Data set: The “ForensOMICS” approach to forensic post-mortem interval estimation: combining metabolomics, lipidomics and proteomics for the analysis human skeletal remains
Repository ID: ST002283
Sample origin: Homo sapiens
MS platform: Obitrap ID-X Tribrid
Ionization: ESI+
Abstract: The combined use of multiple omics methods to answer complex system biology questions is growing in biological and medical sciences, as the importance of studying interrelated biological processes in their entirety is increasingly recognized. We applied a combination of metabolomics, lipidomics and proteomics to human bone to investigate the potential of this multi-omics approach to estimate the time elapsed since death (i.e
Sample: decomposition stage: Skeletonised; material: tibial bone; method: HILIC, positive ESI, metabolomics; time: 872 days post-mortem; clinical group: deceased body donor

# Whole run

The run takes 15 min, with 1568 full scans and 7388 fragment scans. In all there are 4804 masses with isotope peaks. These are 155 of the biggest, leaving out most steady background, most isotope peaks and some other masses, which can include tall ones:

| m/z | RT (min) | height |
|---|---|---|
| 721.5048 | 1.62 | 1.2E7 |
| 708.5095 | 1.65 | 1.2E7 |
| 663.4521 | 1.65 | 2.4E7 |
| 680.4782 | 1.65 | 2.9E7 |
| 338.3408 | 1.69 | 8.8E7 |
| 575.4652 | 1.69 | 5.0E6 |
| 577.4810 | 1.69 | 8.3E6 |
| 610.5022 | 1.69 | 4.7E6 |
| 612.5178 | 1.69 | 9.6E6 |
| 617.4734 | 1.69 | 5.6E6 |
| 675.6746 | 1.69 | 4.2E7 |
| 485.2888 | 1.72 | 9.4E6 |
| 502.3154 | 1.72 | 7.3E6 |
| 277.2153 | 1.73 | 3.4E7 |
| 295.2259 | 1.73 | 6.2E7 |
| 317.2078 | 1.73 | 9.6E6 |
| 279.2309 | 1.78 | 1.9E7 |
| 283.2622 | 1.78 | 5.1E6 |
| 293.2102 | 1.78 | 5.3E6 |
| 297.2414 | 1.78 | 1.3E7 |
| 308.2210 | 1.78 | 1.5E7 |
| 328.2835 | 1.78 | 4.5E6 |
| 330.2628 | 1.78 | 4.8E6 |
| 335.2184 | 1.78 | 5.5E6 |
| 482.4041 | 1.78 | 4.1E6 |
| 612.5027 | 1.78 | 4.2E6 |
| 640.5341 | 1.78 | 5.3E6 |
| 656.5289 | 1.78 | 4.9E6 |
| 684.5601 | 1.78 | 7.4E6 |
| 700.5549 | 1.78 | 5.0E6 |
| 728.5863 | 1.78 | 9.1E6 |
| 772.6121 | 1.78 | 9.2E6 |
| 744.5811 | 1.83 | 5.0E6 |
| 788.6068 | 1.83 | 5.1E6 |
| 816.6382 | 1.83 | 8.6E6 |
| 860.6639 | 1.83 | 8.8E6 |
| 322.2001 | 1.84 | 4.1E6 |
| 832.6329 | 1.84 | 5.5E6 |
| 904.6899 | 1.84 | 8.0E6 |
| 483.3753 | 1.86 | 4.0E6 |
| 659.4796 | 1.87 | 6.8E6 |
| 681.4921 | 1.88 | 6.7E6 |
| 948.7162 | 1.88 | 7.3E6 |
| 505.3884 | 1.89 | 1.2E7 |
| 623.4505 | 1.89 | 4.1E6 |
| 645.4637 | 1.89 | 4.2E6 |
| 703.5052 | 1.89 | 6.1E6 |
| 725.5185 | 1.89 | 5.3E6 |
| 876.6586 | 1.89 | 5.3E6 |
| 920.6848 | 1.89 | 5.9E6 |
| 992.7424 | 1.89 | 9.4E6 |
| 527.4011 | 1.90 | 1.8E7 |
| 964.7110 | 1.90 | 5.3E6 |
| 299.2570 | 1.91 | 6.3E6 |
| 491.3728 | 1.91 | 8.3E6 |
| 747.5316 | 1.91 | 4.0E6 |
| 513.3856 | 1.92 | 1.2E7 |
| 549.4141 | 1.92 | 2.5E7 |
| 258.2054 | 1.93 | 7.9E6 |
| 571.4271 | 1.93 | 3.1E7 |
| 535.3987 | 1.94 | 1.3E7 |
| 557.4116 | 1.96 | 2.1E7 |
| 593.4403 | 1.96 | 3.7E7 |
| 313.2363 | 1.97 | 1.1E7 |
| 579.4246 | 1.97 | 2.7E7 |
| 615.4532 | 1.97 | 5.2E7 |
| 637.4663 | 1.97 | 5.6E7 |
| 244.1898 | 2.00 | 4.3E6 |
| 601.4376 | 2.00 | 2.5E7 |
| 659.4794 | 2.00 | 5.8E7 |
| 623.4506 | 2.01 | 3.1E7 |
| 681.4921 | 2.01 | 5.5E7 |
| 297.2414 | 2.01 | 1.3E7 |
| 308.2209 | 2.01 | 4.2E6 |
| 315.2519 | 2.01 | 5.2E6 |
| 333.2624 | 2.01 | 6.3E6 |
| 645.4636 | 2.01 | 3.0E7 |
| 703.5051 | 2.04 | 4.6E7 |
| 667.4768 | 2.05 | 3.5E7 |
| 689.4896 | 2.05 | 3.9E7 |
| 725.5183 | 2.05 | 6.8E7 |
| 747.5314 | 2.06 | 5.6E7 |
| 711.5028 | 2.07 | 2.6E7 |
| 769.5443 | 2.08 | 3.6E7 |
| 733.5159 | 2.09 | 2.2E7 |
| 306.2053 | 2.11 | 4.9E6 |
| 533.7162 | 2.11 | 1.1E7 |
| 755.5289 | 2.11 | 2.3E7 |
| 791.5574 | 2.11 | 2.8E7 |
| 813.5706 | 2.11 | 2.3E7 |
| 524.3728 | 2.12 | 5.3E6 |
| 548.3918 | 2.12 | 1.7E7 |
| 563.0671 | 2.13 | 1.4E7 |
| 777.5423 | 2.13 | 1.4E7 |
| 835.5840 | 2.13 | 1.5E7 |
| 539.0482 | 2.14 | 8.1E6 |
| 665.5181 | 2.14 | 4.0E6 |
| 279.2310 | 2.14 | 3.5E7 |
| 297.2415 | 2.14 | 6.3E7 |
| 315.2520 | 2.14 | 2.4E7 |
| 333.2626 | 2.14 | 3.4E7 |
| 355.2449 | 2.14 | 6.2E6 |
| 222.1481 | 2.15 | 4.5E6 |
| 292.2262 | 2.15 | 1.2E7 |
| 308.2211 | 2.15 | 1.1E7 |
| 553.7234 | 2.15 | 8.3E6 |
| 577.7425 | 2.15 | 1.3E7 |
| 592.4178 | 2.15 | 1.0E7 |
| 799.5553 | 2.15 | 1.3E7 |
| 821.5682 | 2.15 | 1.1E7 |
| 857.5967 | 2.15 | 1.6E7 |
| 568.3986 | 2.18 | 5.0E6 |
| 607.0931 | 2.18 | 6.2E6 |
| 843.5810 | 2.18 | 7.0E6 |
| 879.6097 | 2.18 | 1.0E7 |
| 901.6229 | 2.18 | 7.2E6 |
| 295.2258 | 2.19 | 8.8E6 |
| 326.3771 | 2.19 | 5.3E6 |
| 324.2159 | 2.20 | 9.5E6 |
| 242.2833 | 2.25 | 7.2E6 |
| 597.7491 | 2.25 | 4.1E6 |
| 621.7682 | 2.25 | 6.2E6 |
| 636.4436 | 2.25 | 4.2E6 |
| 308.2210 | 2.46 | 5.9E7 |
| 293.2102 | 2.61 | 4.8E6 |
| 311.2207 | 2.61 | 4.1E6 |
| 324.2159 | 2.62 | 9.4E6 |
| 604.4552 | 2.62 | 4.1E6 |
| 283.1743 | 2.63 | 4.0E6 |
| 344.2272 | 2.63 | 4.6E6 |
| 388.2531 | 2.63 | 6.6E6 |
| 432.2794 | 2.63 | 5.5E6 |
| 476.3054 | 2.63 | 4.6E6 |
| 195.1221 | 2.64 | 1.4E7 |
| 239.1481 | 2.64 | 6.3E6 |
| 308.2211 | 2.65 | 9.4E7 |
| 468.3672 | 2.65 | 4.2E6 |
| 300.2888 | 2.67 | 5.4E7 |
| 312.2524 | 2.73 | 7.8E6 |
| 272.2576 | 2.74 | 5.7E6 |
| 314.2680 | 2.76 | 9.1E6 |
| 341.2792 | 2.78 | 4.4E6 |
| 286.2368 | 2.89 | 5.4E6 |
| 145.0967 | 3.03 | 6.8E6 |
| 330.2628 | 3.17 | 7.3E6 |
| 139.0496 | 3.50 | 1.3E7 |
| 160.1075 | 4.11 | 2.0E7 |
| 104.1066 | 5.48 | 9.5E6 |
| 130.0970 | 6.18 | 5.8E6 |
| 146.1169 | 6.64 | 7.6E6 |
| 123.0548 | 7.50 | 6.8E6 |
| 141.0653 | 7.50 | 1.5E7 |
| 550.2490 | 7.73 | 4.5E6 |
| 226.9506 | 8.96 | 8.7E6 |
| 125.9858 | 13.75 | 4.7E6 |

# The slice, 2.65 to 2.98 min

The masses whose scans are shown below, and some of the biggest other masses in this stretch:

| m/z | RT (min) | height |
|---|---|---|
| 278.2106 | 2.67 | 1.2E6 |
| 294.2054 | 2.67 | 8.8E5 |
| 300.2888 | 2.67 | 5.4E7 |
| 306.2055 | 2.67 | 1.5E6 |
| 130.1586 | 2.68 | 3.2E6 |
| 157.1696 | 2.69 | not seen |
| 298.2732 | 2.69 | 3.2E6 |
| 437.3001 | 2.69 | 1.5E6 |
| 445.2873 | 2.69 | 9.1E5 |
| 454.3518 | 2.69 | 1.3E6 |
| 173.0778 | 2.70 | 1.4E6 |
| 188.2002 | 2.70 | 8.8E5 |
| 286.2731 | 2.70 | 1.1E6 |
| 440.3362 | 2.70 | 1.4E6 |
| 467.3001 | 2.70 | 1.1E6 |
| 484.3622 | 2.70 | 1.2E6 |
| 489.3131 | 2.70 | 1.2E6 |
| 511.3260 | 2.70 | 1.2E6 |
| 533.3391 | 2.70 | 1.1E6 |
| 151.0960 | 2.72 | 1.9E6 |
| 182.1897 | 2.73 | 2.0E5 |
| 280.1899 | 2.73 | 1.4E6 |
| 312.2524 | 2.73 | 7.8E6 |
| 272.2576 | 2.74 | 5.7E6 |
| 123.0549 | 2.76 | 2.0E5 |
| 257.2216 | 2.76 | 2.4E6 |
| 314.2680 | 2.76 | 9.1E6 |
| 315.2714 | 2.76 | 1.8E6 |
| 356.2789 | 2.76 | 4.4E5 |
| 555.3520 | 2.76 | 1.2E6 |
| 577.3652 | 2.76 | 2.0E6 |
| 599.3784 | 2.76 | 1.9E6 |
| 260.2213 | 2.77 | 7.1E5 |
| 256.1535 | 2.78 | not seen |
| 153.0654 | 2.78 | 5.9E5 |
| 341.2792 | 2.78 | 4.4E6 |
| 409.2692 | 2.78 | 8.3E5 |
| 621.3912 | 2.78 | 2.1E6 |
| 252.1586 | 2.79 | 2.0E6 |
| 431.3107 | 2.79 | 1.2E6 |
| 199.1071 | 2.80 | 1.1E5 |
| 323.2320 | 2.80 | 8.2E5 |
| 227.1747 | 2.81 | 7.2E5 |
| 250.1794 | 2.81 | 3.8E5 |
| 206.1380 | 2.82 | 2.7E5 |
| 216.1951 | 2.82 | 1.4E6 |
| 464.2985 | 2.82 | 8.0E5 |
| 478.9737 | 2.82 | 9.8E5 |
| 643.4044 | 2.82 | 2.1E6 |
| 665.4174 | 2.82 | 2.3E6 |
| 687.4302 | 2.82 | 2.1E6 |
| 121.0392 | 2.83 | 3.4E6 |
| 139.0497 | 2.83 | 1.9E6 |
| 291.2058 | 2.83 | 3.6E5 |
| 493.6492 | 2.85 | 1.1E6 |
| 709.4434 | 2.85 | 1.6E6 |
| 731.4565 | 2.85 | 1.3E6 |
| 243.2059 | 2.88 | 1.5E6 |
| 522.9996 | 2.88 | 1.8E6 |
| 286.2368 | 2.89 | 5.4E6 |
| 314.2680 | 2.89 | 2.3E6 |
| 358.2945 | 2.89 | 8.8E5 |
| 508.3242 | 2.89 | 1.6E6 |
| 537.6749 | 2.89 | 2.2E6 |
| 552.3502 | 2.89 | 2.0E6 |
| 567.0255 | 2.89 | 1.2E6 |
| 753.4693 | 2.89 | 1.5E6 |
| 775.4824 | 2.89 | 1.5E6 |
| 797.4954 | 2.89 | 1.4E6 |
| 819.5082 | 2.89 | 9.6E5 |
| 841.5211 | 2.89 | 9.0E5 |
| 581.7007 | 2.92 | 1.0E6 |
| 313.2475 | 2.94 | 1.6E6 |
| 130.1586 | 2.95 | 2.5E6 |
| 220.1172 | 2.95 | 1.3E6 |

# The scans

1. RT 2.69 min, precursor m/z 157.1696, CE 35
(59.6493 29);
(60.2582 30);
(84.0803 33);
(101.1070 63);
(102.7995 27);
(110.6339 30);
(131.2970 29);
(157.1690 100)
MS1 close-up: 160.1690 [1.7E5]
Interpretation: The ion is C9H21N2+. This scan alone may not settle the call.

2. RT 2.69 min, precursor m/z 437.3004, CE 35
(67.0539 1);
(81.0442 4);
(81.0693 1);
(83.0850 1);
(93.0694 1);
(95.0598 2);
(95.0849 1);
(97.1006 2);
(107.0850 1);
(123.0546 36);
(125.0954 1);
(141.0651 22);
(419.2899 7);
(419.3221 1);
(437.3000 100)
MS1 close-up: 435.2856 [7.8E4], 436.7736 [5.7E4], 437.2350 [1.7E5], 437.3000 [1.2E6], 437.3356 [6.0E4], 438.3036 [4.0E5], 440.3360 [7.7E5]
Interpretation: C24H41N2O5+; most likely C24H40N2O5 as [M+H]+. No structure assigned. This scan alone may not settle the call.
Peaks: 437.3000 = precursor; 141.0651 = C6H9N2O2+; 123.0546 = C6H7N2O+; 97.1006 = C7H13+; 95.0598 = C5H7N2+; 81.0442 = C4H5N2+

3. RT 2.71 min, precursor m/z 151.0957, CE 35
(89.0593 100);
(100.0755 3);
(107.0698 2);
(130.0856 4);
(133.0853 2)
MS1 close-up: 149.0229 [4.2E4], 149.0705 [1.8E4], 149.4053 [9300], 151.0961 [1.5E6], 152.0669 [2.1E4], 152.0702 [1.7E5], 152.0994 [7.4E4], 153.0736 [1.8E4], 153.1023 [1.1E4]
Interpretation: Likely Triethylene glycol, OCCOCCOCCO (C6H14O4, [M+H]+). Class: Organooxygen compounds.
Possible structures for C6H14O4 [M+H]+ (probability): Triethylene glycol, OCCOCCOCCO: 81%; none of these: 19%
Peaks: 89.0593 = C4H9O2+ (C2H6O2 lost)

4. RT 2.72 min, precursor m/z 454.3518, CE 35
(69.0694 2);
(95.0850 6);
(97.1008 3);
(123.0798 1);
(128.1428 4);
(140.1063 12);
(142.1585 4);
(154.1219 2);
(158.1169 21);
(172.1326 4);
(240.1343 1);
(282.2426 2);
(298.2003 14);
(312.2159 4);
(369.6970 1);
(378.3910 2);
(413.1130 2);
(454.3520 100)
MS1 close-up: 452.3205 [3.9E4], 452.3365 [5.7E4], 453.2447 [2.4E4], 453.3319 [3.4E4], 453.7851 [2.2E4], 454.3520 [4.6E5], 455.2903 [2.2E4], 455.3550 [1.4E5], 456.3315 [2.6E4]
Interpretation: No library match. Ranked ion formulas (unconfirmed): C26H48NO5+, score 0.85. Assuming C26H48NO5+: assigned ions: 312.2159 C17H30NO4+, 298.2003 C16H28NO4+, 172.1326 C9H18NO2+, 158.1169 C8H16NO2+, 154.1219 C9H16NO+, 142.1585 C9H20N+, 140.1063 C8H14NO+, 128.1428 C8H18N+, 123.0798 C8H11O+, 97.1008 C7H13+, 95.0850 C7H11+, 69.0694 C5H9+.

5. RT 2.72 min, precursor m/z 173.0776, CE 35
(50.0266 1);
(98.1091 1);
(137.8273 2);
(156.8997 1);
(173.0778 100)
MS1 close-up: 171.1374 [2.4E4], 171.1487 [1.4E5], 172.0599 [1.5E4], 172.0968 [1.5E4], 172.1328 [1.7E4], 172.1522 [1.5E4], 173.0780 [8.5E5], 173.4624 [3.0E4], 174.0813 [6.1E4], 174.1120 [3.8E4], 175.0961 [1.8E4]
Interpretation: Elutes with scan 3, and the two masses fit one molecule, C6H14O4, as [M+H]+ there and [M+Na]+ here. So this ion is probably C6H14NaO4+.

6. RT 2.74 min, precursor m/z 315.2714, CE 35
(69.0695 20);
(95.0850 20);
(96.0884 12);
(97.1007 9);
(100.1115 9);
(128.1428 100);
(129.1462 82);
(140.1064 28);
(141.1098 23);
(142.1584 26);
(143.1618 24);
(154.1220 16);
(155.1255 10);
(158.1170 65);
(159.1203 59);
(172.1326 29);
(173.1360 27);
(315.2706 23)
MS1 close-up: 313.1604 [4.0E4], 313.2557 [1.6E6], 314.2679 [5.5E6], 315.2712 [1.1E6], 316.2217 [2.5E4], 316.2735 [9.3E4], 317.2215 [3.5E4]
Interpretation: The ion is C18H36NO3+. What was isolated is the M+1 isotope of that ion.

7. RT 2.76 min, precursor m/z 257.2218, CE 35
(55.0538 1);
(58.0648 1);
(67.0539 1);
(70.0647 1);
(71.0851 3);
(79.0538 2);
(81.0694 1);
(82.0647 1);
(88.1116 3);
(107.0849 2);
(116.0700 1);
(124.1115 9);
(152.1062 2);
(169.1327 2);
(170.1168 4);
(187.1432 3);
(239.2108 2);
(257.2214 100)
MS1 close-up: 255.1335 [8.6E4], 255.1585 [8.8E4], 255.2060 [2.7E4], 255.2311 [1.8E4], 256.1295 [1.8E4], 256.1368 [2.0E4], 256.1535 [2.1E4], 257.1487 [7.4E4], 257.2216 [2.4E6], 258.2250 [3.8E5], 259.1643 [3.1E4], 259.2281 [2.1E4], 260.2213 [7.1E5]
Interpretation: C14H29N2O2+; most likely C14H28N2O2 as [M+H]+. No structure assigned.
Peaks: 257.2214 = precursor; 239.2108 = C14H27N2O+ (H2O lost); 187.1432 = C9H19N2O2+ (C5H10 lost); 170.1168 = C9H16NO2+ (C5H13N lost); 169.1327 = C9H17N2O+ (C5H12O lost); 124.1115 = C8H14N+ (C6H15NO2 lost); 116.0700 = C5H10NO2+ (C9H19N lost); 107.0849 = C8H11+; 88.1116 = C5H14N+ (C9H15NO2 lost); 82.0647 = C5H8N+ (C9H21NO2 lost); 81.0694 = C6H9+ (C8H20N2O2 lost); 79.0538 = C6H7+; 71.0851 = C5H11+ (C9H18N2O2 lost); 70.0647 = C4H8N+ (C10H21NO2 lost); 67.0539 = C5H7+ (C9H22N2O2 lost); 58.0648 = C3H8N+ (C11H21NO2 lost); 55.0538 = C4H7+

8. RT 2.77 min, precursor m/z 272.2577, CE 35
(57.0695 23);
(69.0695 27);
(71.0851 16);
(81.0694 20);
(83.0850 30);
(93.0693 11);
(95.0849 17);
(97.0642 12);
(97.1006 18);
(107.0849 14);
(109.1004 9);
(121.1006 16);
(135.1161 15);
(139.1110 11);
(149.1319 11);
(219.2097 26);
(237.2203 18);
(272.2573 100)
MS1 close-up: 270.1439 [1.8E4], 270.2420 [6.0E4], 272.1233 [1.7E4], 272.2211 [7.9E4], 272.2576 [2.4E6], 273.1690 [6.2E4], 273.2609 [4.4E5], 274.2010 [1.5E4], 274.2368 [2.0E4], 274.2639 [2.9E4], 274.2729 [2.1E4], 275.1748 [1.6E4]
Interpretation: The ion is C16H34NO2+. Class: Fatty Acyls.
Peaks: 272.2573 = precursor; 237.2203 = C16H29O+ (H2O + NH3 lost); 219.2097 = C16H27+ (2 H2O + NH3 lost); 149.1319 = C11H17+; 139.1110 = C9H15O+; 135.1161 = C10H15+; 121.1006 = C9H13+; 109.1004 = C8H13+; 107.0849 = C8H11+; 97.1006 = C7H13+ (C9H21NO2 lost); 97.0642 = C6H9O+; 95.0849 = C7H11+; 93.0693 = C7H9+; 83.0850 = C6H11+ (C10H23NO2 lost); 81.0694 = C6H9+; 71.0851 = C5H11+; 69.0695 = C5H9+; 57.0695 = C4H9+

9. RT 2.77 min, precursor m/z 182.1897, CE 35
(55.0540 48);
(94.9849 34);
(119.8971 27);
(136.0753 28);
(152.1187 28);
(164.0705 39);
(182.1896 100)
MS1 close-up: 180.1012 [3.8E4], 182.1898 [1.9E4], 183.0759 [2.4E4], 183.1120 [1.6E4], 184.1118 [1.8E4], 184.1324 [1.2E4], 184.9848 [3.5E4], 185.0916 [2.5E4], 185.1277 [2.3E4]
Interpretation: The ion is C12H24N+.

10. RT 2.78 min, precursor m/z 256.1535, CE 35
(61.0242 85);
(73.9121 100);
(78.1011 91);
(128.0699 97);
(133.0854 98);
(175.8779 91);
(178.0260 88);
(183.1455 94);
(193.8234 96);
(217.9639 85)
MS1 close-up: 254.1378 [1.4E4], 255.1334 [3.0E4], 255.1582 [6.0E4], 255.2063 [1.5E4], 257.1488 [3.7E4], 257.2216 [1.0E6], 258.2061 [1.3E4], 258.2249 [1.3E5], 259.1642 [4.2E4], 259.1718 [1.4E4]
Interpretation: The ion is C13H22NO4+. This scan alone may not settle the call. Much of the strong signal is not assigned to this ion.

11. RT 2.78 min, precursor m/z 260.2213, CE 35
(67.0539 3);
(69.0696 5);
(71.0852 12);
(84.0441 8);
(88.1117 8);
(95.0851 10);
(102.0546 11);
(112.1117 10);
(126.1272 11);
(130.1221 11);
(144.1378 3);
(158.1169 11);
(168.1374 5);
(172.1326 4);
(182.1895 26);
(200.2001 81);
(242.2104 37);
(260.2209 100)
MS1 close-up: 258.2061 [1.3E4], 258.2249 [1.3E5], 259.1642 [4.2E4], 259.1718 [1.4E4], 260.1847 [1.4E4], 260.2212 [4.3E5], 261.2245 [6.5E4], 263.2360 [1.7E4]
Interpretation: C14H30NO3+; most likely C14H29NO3 as [M+H]+. No structure assigned.
Peaks: 260.2209 = precursor; 242.2104 = C14H28NO2+ (H2O lost); 200.2001 = C12H26NO+ (C2H4O2 lost); 182.1895 = C12H24N+ (C2H6O3 lost); 172.1326 = C9H18NO2+ (C5H12O lost); 158.1169 = C8H16NO2+ (C6H14O lost); 144.1378 = C8H18NO+ (C6H12O2 lost); 130.1221 = C7H16NO+ (C7H14O2 lost); 126.1272 = C8H16N+ (C6H14O3 lost); 112.1117 = C7H14N+ (C7H16O3 lost); 102.0546 = C4H8NO2+ (C10H22O lost); 95.0851 = C7H11+; 88.1117 = C5H14N+ (C9H16O3 lost); 84.0441 = C4H6NO+; 71.0852 = C5H11+ (C9H19NO3 lost); 69.0696 = C5H9+ (C9H21NO3 lost)

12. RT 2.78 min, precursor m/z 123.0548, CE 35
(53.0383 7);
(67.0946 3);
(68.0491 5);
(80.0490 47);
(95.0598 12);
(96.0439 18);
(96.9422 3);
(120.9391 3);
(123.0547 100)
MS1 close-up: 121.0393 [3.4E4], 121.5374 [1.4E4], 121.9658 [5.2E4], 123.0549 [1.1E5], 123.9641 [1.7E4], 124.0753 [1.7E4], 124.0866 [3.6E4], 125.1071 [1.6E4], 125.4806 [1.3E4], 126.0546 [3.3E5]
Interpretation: Likely Nicotinamide, NC(=O)c1cccnc1 (C6H6N2O, [M+H]+).
Possible structures for C6H6N2O [M+H]+ (probability): Nicotinamide, NC(=O)c1cccnc1: 88%; Isonicotinamide, NC(=O)c1ccncc1: 4%; none of these: 8%
Peaks: 123.0547 = precursor; 96.0439 = C5H6NO+ (HCN lost); 95.0598 = C5H7N2+ (CO lost); 80.0490 = C5H6N+ (HNCO lost); 68.0491 = C4H6N+ (C2HNO lost); 53.0383 = C4H5+ (C2H2N2O lost)

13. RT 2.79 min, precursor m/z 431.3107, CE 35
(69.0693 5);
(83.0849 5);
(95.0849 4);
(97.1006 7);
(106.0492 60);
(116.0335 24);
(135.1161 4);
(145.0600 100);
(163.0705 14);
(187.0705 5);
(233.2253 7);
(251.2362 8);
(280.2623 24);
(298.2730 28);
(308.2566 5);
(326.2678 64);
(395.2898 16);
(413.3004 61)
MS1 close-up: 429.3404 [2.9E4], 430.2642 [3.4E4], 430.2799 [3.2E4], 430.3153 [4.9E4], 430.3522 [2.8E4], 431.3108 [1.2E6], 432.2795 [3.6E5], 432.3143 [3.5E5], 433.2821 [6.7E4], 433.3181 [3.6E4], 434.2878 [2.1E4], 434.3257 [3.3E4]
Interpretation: C22H43N2O6+; most likely C22H42N2O6 as [M+H]+. No structure assigned. Class: Carboxylic acids and derivatives.
Peaks: 395.2898 = C22H39N2O4+ (2 H2O lost); 326.2678 = C19H36NO3+ (C3H7NO3 lost); 308.2566 = C19H34NO2+ (C3H9NO4 lost); 298.2730 = C18H36NO2+ (C4H7NO4 lost); 280.2623 = C18H34NO+ (C4H9NO5 lost); 251.2362 = C17H31O+ (C5H12N2O5 lost); 233.2253 = C17H29+ (C5H14N2O6 lost); 187.0705 = C7H11N2O4+; 163.0705 = C5H11N2O4+; 145.0600 = C5H9N2O3+; 135.1161 = C10H15+; 116.0335 = C4H6NO3+; 106.0492 = C3H8NO3+; 97.1006 = C7H13+; 95.0849 = C7H11+; 83.0849 = C6H11+; 69.0693 = C5H9+

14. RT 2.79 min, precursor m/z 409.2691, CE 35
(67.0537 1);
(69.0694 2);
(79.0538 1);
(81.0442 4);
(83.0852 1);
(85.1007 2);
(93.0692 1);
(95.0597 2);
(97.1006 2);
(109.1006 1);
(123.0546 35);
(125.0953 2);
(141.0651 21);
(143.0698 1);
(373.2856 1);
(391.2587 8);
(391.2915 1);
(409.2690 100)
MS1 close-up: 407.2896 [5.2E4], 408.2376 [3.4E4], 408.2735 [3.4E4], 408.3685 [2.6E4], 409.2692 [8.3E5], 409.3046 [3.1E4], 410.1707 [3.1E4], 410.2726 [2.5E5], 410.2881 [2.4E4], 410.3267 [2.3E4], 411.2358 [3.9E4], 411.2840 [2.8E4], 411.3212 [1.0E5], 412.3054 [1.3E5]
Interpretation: Tentative composition C22H37N2O5+.
Peaks: 409.2690 = precursor; 141.0651 = C6H9N2O2+; 125.0953 = C8H13O+; 123.0546 = C6H7N2O+; 97.1006 = C7H13+; 95.0597 = C5H7N2+; 85.1007 = C6H13+; 81.0442 = C4H5N2+; 69.0694 = C5H9+

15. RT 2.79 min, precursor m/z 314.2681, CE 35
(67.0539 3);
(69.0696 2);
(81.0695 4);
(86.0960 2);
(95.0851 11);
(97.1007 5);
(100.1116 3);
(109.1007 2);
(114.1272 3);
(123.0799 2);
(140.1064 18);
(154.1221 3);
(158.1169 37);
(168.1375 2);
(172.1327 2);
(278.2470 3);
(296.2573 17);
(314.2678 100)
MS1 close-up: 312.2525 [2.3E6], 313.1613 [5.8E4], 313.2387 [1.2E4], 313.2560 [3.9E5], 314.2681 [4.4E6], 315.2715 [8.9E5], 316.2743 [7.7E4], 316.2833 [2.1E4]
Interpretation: The ion is C18H36NO3+.
Peaks: 314.2678 = precursor; 296.2573 = C18H34NO2+ (H2O lost); 278.2470 = C18H32NO+ (2 H2O lost); 172.1327 = C9H18NO2+ (C9H18O lost); 168.1375 = C10H18NO+ (C8H18O2 lost); 158.1169 = C8H16NO2+ (C10H20O lost); 154.1221 = C9H16NO+ (C9H20O2 lost); 140.1064 = C8H14NO+ (C10H22O2 lost); 123.0799 = C8H11O+; 114.1272 = C7H16N+; 109.1007 = C8H13+; 100.1116 = C6H14N+; 97.1007 = C7H13+; 95.0851 = C7H11+; 86.0960 = C5H12N+; 81.0695 = C6H9+; 69.0696 = C5H9+; 67.0539 = C5H7+

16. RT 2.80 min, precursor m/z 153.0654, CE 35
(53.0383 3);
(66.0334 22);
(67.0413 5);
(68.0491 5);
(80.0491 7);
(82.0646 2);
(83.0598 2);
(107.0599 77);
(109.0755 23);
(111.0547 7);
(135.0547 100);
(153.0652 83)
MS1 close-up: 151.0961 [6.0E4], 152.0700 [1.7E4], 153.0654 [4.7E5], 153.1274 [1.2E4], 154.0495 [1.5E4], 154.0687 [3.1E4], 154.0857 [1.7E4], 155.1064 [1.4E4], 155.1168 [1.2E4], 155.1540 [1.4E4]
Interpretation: C7H9N2O2+; most likely C7H8N2O2 as [M+H]+. No structure assigned. Class: Azoles.
Possible structures for C7H8N2O2 [M+H]+ (probability): 3-(1-methylimidazol-4-yl)prop-2-enoic acid, Cn1cnc(C=CC(=O)O)c1: 12%; 3-(2-methyl-1H-imidazol-5-yl)prop-2-enoic acid, Cc1ncc(C=CC(=O)O)[nH]1: 5%; none of these: 83%
Peaks: 153.0652 = precursor; 135.0547 = C7H7N2O+ (H2O lost); 111.0547 = C5H7N2O+ (C2H2O lost); 109.0755 = C6H9N2+ (CO2 lost); 107.0599 = C6H7N2+ (CH2O2 lost); 80.0491 = C5H6N+ (C2H3NO2 lost); 68.0491 = C4H6N+ (C3H3NO2 lost); 66.0334 = C4H4N+ (C3H5NO2 lost)

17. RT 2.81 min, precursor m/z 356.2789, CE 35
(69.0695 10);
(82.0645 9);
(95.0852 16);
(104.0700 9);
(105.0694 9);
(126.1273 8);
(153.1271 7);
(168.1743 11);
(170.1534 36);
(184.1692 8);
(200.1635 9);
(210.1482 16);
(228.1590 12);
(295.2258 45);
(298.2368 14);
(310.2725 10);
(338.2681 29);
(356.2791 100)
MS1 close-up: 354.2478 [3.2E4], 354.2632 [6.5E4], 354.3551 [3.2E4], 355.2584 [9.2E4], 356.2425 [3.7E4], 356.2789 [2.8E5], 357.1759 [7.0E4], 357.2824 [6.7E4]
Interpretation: C20H38NO4+; most likely C20H37NO4 as [M+H]+. No structure assigned.
Peaks: 356.2791 = precursor; 338.2681 = C20H36NO3+ (H2O lost); 310.2725 = C19H36NO2+ (CH2O2 lost); 298.2368 = C17H32NO3+ (C3H6O lost); 295.2258 = C18H31O3+ (C2H7NO lost); 228.1590 = C12H22NO3+ (C8H16O lost); 210.1482 = C12H20NO2+ (C8H18O2 lost); 200.1635 = C11H22NO2+ (C9H16O2 lost); 184.1692 = C11H22NO+ (C9H16O3 lost); 170.1534 = C10H20NO+ (C10H18O3 lost); 168.1743 = C11H22N+ (C9H16O4 lost); 153.1271 = C10H17O+; 126.1273 = C8H16N+; 105.0694 = C8H9+; 104.0700 = C4H10NO2+; 95.0852 = C7H11+; 82.0645 = C5H8N+; 69.0695 = C5H9+

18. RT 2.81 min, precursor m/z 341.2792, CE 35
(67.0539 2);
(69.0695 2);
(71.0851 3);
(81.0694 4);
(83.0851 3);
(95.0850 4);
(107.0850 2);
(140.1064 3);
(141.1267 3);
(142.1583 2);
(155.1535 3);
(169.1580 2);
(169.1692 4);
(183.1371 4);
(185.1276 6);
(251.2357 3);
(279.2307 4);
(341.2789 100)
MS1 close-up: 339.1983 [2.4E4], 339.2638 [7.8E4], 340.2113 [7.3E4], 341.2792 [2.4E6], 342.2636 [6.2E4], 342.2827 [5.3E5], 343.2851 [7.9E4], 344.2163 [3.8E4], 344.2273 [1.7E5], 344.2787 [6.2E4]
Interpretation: The ion is C19H37N2O3+. This scan alone may not settle the call.
Peaks: 341.2789 = precursor; 279.2307 = C18H31O2+ (CH6N2O lost); 251.2357 = C17H31O+ (C2H6N2O2 lost); 185.1276 = C9H17N2O2+ (C10H20O lost); 183.1371 = C11H19O2+ (C8H18N2O lost); 169.1692 = C10H21N2+ (C9H16O3 lost); 169.1580 = C11H21O+ (C8H16N2O2 lost); 155.1535 = C9H19N2+ (C10H18O3 lost); 142.1583 = C9H20N+ (C10H17NO3 lost); 141.1267 = C9H17O+; 140.1064 = C8H14NO+; 107.0850 = C8H11+; 95.0850 = C7H11+; 83.0851 = C6H11+; 81.0694 = C6H9+; 71.0851 = C5H11+; 69.0695 = C5H9+; 67.0539 = C5H7+

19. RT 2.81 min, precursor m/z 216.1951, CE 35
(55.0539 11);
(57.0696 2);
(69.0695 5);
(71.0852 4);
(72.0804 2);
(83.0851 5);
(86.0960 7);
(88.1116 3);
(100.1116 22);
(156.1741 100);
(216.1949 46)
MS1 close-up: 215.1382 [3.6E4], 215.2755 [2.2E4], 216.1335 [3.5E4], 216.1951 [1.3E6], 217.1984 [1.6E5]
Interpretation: The ion is C12H26NO2+. Class: Carboxylic acids and derivatives.
Peaks: 216.1949 = precursor; 156.1741 = C10H22N+ (C2H4O2 lost); 100.1116 = C6H14N+ (C6H12O2 lost); 86.0960 = C5H12N+ (C7H14O2 lost); 83.0851 = C6H11+ (C6H15NO2 lost); 69.0695 = C5H9+ (C7H17NO2 lost); 55.0539 = C4H7+ (C8H19NO2 lost)

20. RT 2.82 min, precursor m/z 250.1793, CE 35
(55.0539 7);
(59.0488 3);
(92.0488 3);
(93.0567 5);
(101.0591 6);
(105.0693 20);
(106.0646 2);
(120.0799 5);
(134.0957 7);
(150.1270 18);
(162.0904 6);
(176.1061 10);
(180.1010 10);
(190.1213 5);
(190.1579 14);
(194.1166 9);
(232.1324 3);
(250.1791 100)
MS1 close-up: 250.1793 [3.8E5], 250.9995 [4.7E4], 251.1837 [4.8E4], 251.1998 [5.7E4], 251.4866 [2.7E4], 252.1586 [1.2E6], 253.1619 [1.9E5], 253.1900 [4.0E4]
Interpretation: C15H24NO2+; most likely C15H23NO2 as [M+H]+. No structure assigned.
Peaks: 250.1791 = precursor; 194.1166 = C11H16NO2+ (C4H8 lost); 190.1579 = C13H20N+ (C2H4O2 lost); 190.1213 = C12H16NO+ (C3H8O lost); 180.1010 = C10H14NO2+ (C5H10 lost); 176.1061 = C11H14NO+ (C4H10O lost); 162.0904 = C10H12NO+ (C5H12O lost); 150.1270 = C10H16N+ (C5H8O2 lost); 134.0957 = C9H12N+ (C6H12O2 lost); 120.0799 = C8H10N+ (C7H14O2 lost); 106.0646 = C7H8N+ (C8H16O2 lost); 105.0693 = C8H9+ (C7H15NO2 lost); 101.0591 = C5H9O2+ (C10H15N lost); 93.0567 = C6H7N+•; 92.0488 = C6H6N+ (C9H18O2 lost); 59.0488 = C3H7O+ (C12H17NO lost); 55.0539 = C4H7+ (C11H17NO2 lost)

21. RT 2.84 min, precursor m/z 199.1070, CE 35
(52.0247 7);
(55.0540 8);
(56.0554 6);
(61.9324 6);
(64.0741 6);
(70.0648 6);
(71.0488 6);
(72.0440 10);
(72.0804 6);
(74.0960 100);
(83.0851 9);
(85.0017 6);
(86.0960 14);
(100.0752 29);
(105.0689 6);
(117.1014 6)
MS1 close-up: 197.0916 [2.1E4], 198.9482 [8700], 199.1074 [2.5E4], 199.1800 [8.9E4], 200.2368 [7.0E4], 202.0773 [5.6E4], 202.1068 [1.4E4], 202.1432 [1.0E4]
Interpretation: C9H15N2O3+; most likely C9H14N2O3 as [M+H]+. No structure assigned. The spectrum may be mixed.
Peaks: 117.1014 = C5H13N2O+ (C4H2O2 lost); 105.0689 = C8H9+ (CH6N2O3 lost); 100.0752 = C5H10NO+ (C4H5NO2 lost); 86.0960 = C5H12N+ (C4H3NO3 lost); 83.0851 = C6H11+ (C3H4N2O3 lost); 74.0960 = C4H12N+ (C5H3NO3 lost); 72.0804 = C4H10N+ (C5H5NO3 lost); 72.0440 = C3H6NO+ (C6H9NO2 lost); 71.0488 = C4H7O+ (C5H8N2O2 lost); 70.0648 = C4H8N+ (C5H7NO3 lost); 55.0540 = C4H7+ (C5H8N2O3 lost)

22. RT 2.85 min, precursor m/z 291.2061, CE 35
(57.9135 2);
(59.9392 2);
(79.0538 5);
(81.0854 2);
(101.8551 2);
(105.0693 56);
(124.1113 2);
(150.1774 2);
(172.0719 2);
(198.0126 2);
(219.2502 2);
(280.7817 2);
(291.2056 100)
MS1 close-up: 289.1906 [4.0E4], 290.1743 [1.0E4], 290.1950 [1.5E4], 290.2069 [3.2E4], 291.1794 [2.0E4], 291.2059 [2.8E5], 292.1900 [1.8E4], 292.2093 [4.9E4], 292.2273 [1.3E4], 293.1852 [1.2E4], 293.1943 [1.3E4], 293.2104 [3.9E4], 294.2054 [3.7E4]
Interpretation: Tentative composition C17H27N2O2+. This scan alone may not settle the call.
Possible structures for C17H26N2O2 [M+H]+ (probability): CC(=O)N(CCC(=O)NCC(C)C)Cc1ccc(C)cc1: 17%; tert-butyl 4-(2-phenylethyl)piperazine-1-carboxylate, CC(C)(C)OC(=O)N1CCN(CCc2ccccc2)CC1: 3%; none of these: 80%
Peaks: 291.2056 = precursor; 124.1113 = C8H14N+ (C9H13NO2 lost); 105.0693 = C8H9+ (C9H18N2O2 lost); 79.0538 = C6H7+

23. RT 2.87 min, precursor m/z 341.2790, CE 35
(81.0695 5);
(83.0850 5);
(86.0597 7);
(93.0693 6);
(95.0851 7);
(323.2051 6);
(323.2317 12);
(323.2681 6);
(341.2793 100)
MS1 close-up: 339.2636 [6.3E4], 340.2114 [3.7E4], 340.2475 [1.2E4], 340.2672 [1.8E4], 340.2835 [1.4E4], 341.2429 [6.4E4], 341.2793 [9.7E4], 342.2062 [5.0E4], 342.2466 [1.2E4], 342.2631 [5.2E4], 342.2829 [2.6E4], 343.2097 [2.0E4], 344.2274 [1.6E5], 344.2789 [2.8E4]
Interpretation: Tentative composition C19H37N2O3+.
Peaks: 341.2793 = precursor; 323.2681 = C19H35N2O2+ (H2O lost); 95.0851 = C7H11+; 93.0693 = C7H9+; 86.0597 = C4H8NO+; 83.0850 = C6H11+; 81.0695 = C6H9+

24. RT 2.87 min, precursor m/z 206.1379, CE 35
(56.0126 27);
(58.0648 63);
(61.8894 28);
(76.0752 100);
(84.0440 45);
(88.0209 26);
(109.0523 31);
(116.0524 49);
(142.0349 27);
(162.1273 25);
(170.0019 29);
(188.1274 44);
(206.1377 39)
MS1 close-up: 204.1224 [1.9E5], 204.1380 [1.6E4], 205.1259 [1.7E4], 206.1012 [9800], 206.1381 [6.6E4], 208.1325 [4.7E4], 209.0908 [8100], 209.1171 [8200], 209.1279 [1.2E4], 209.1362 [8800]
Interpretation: Tentatively Dexpanthenol, CC(C)(CO)C(O)C(=O)NCCCO or a related isomer (C9H19NO4, [M+H]+).
Possible structures for C9H19NO4 [M+H]+ (probability): Dexpanthenol, CC(C)(CO)C(O)C(=O)NCCCO: 39%; none of these: 61%
Peaks: 206.1377 = precursor; 188.1274 = C9H18NO3+ (H2O lost); 109.0523 = C6H7NO+•; 84.0440 = C4H6NO+; 76.0752 = C3H10NO+ (C6H10O3 lost); 58.0648 = C3H8N+ (C6H12O4 lost); 56.0126 = C2H2NO+

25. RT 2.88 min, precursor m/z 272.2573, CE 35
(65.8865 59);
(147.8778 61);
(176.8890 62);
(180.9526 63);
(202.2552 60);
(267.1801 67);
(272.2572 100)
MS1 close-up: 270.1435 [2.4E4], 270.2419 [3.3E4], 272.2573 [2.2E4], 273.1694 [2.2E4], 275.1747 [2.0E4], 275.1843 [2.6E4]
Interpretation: Tentative composition C16H34NO2+. Much of the strong signal is not assigned to this ion.

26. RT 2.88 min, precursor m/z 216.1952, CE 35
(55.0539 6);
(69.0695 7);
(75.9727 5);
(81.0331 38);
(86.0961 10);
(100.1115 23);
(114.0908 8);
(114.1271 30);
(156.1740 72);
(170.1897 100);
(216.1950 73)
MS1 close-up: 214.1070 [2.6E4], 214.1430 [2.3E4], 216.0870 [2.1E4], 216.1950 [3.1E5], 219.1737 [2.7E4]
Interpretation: C12H26NO2+; most likely C12H25NO2 as [M+H]+. No structure assigned.
Peaks: 216.1950 = precursor; 170.1897 = C11H24N+ (CH2O2 lost); 156.1740 = C10H22N+ (C2H4O2 lost); 114.1271 = C7H16N+ (C5H10O2 lost); 114.0908 = C6H12NO+ (C6H14O lost); 100.1115 = C6H14N+ (C6H12O2 lost); 86.0961 = C5H12N+ (C7H14O2 lost); 81.0331 = C5H5O+; 69.0695 = C5H9+ (C7H17NO2 lost); 55.0539 = C4H7+ (C8H19NO2 lost)

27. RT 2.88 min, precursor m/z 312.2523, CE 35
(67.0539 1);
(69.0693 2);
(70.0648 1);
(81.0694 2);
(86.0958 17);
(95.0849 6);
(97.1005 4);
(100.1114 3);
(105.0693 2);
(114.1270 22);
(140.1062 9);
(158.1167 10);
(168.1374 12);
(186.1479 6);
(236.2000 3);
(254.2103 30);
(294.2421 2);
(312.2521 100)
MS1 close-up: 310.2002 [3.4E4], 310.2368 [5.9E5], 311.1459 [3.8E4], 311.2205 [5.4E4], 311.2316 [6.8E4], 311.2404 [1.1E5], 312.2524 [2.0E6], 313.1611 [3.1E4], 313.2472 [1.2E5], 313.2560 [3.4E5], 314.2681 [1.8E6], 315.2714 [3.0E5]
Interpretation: The ion is C18H34NO3+.
Peaks: 312.2521 = precursor; 294.2421 = C18H32NO2+ (H2O lost); 254.2103 = C15H28NO2+ (C3H6O lost); 236.2000 = C15H26NO+ (C3H8O2 lost); 186.1479 = C10H20NO2+ (C8H14O lost); 168.1374 = C10H18NO+ (C8H16O2 lost); 158.1167 = C8H16NO2+ (C10H18O lost); 140.1062 = C8H14NO+ (C10H20O2 lost); 114.1270 = C7H16N+ (C11H18O3 lost); 105.0693 = C8H9+; 100.1114 = C6H14N+; 97.1005 = C7H13+; 95.0849 = C7H11+; 86.0958 = C5H12N+; 81.0694 = C6H9+; 70.0648 = C4H8N+; 69.0693 = C5H9+; 67.0539 = C5H7+

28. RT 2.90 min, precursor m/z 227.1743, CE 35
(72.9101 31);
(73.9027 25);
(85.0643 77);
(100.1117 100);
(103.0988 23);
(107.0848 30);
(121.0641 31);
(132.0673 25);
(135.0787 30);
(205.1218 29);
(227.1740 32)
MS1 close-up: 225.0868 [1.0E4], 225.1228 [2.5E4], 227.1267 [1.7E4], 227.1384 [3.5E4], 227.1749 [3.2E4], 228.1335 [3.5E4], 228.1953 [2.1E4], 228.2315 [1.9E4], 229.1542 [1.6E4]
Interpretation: Tentative composition C12H23N2O2+. The spectrum may be mixed.
Peaks: 227.1740 = precursor; 121.0641 = C8H9O+; 107.0848 = C8H11+ (C4H12N2O2 lost); 100.1117 = C6H14N+ (C6H9NO2 lost); 85.0643 = C5H9O+ (C7H14N2O lost)

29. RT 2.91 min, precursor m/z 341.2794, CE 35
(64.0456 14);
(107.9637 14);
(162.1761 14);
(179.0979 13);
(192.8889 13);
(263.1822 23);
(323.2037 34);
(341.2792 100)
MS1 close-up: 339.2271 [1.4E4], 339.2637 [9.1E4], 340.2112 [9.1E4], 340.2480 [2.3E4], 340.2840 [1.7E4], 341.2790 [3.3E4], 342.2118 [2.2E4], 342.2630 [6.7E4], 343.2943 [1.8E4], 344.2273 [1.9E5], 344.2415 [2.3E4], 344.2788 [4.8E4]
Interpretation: The ion is C19H37N2O3+. This scan alone may not settle the call.

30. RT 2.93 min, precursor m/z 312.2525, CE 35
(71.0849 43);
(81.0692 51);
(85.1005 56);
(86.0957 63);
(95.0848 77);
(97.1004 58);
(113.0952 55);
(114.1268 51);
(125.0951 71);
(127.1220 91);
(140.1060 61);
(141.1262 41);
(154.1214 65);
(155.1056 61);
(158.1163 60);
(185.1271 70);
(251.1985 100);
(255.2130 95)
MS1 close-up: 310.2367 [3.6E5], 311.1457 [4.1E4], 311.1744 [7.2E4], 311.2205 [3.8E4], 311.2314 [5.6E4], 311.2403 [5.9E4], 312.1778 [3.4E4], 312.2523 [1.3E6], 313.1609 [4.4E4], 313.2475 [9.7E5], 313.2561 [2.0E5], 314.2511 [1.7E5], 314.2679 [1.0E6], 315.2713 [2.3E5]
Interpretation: Tentative composition C18H34NO3+.
Peaks: 251.1985 = C16H27O2+ (C2H7NO lost); 158.1163 = C8H16NO2+ (C10H18O lost); 155.1056 = C9H15O2+ (C9H19NO lost); 154.1214 = C9H16NO+ (C9H18O2 lost); 141.1262 = C9H17O+ (C9H17NO2 lost); 140.1060 = C8H14NO+ (C10H20O2 lost); 125.0951 = C8H13O+ (C10H21NO2 lost); 114.1268 = C7H16N+ (C11H18O3 lost); 113.0952 = C7H13O+ (C11H21NO2 lost); 97.1004 = C7H13+; 95.0848 = C7H11+; 86.0957 = C5H12N+; 85.1005 = C6H13+; 81.0692 = C6H9+; 71.0849 = C5H11+

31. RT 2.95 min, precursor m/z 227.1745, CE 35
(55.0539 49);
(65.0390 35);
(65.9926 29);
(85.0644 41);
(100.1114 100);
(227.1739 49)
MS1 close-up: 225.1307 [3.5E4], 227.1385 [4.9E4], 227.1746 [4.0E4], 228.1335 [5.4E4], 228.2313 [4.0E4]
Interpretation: The ion is C12H23N2O2+.
Possible structures for C12H22N2O2 [M+H]+ (probability): 1,8-diazacyclotetradecane-2,7-dione, O=C1CCCCC(=O)NCCCCCCN1: 14%; CCC(CC)C(N)C1C=C(C(=O)O)CC1N: 5%; CC1(CNC(=O)NCC2(C)COC2)CCC1: 3%; none of these: 78%
Peaks: 227.1739 = precursor; 100.1114 = C6H14N+ (C6H9NO2 lost); 85.0644 = C5H9O+ (C7H14N2O lost); 65.0390 = C5H5+ (C7H18N2O2 lost); 55.0539 = C4H7+ (C8H16N2O2 lost)

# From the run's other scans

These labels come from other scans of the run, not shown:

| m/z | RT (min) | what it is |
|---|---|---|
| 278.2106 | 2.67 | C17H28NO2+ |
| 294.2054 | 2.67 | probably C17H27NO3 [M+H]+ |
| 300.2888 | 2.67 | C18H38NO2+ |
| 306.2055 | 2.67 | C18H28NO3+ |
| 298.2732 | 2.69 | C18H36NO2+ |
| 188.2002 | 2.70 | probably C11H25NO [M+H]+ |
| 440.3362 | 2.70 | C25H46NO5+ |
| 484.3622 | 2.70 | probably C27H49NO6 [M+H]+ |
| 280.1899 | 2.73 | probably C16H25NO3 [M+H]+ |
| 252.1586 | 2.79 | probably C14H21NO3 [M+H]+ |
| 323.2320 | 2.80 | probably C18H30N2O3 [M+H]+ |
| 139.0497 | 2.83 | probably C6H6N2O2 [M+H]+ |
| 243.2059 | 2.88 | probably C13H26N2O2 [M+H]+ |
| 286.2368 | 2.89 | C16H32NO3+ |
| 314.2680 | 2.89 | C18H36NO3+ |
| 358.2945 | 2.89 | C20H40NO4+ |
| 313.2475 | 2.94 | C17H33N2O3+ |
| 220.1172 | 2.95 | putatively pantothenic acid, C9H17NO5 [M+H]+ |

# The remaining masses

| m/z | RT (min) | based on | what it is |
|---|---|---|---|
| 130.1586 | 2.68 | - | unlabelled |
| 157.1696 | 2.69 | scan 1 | probably C9H21N2+ (not in the survey scan, so doubtful) |
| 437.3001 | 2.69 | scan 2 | probably C24H40N2O5 [M+H]+ |
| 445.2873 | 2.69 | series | probably an ethoxylated polymer, in a series with steps of C2H4O |
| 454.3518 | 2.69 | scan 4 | unlabelled |
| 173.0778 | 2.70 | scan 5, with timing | probably [M+Na]+ of the molecule that gives 151.0960 (likely Triethylene glycol), usually a lab contaminant |
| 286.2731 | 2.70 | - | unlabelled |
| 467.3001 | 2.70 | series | probably an ethoxylated polymer, in a series with steps of C2H4O |
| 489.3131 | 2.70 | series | probably an ethoxylated polymer, in a series with steps of C2H4O |
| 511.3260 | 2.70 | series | probably an ethoxylated polymer, in a series with steps of C2H4O |
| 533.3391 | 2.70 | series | probably an ethoxylated polymer, in a series with steps of C2H4O |
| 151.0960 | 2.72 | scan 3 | likely Triethylene glycol, C6H14O4 [M+H]+, usually a lab contaminant |
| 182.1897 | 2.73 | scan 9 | probably C12H24N+ |
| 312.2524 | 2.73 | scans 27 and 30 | C18H34NO3+ |
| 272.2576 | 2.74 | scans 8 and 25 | C16H34NO2+ |
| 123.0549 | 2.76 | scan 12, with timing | likely Nicotinamide, C6H6N2O [M+H]+, though it may just be an in-source fragment of the molecule that gives 409.2692 (tentatively C22H37N2O5+) |
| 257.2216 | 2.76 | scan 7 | probably C14H28N2O2 [M+H]+ |
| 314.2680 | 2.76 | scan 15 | C18H36NO3+ |
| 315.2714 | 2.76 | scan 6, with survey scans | probably an isotope peak of 314.2680 |
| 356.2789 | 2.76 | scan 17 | probably C20H37NO4 [M+H]+ |
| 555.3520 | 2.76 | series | probably an ethoxylated polymer, in a series with steps of C2H4O |
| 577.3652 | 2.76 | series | probably an ethoxylated polymer, in a series with steps of C2H4O |
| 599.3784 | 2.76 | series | probably an ethoxylated polymer, in a series with steps of C2H4O |
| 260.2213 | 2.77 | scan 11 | probably C14H29NO3 [M+H]+ |
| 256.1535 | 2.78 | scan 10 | probably C13H22NO4+ (the spectrum may be mixed) (not in the survey scan, so doubtful) |
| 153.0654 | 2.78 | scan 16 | probably C7H8N2O2 [M+H]+ |
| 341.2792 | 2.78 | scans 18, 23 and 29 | probably C19H37N2O3+ |
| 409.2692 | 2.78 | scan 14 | tentatively C22H37N2O5+ |
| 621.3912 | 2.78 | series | probably an ethoxylated polymer, in a series with steps of C2H4O |
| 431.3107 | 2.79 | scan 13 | probably C22H42N2O6 [M+H]+ |
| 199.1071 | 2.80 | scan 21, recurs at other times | probably C9H14N2O3 [M+H]+ (the spectrum may be mixed) (perhaps background, or a peak's tail) |
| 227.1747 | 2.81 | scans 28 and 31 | tentatively C12H23N2O2+ (the spectrum may be mixed) |
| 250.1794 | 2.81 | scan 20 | probably C15H23NO2 [M+H]+ |
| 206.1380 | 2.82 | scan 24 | tentatively Dexpanthenol or an isomer, C9H19NO4 [M+H]+ |
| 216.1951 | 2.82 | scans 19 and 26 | probably C12H25NO2 [M+H]+ |
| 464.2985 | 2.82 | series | probably an ethoxylated polymer, in a series with steps of C2H4O |
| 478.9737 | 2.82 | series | probably an ethoxylated polymer, in a series with steps of C2H4O |
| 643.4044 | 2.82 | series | probably an ethoxylated polymer, in a series with steps of C2H4O |
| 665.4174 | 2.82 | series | probably an ethoxylated polymer, in a series with steps of C2H4O |
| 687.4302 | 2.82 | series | probably an ethoxylated polymer, in a series with steps of C2H4O |
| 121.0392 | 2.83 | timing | probably [M+H-H2O]+ of the molecule that gives 139.0497 (C6H6N2O2) |
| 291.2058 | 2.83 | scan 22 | tentatively C17H27N2O2+ |
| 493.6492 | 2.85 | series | probably an ethoxylated polymer, in a series with steps of C2H4O |
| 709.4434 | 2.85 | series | probably an ethoxylated polymer, in a series with steps of C2H4O |
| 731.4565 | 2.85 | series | probably an ethoxylated polymer, in a series with steps of C2H4O |
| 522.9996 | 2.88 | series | probably an ethoxylated polymer, in a series with steps of C2H4O |
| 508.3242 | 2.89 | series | probably an ethoxylated polymer, in a series with steps of C2H4O |
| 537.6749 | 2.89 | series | probably an ethoxylated polymer, in a series with steps of C2H4O |
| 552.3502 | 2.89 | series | probably an ethoxylated polymer, in a series with steps of C2H4O |
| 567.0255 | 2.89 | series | probably an ethoxylated polymer, in a series with steps of C2H4O |
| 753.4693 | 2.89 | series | probably an ethoxylated polymer, in a series with steps of C2H4O |
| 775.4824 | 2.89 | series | probably an ethoxylated polymer, in a series with steps of C2H4O |
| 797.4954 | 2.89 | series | probably an ethoxylated polymer, in a series with steps of C2H4O |
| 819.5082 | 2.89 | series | probably an ethoxylated polymer, in a series with steps of C2H4O |
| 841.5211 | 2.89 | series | probably an ethoxylated polymer, in a series with steps of C2H4O |
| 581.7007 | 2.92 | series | probably an ethoxylated polymer, in a series with steps of C2H4O |
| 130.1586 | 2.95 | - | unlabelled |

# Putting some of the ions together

- At 2.72 min, 2 masses probably come from one molecule, likely Triethylene glycol (C6H14O4), usually a lab contaminant: 151.0960 [M+H]+ and 173.0778 [M+Na]+.
- At 2.83 min, 2 masses probably come from one molecule, C6H6N2O2: 139.0497 [M+H]+ and 121.0392 [M+H-H2O]+.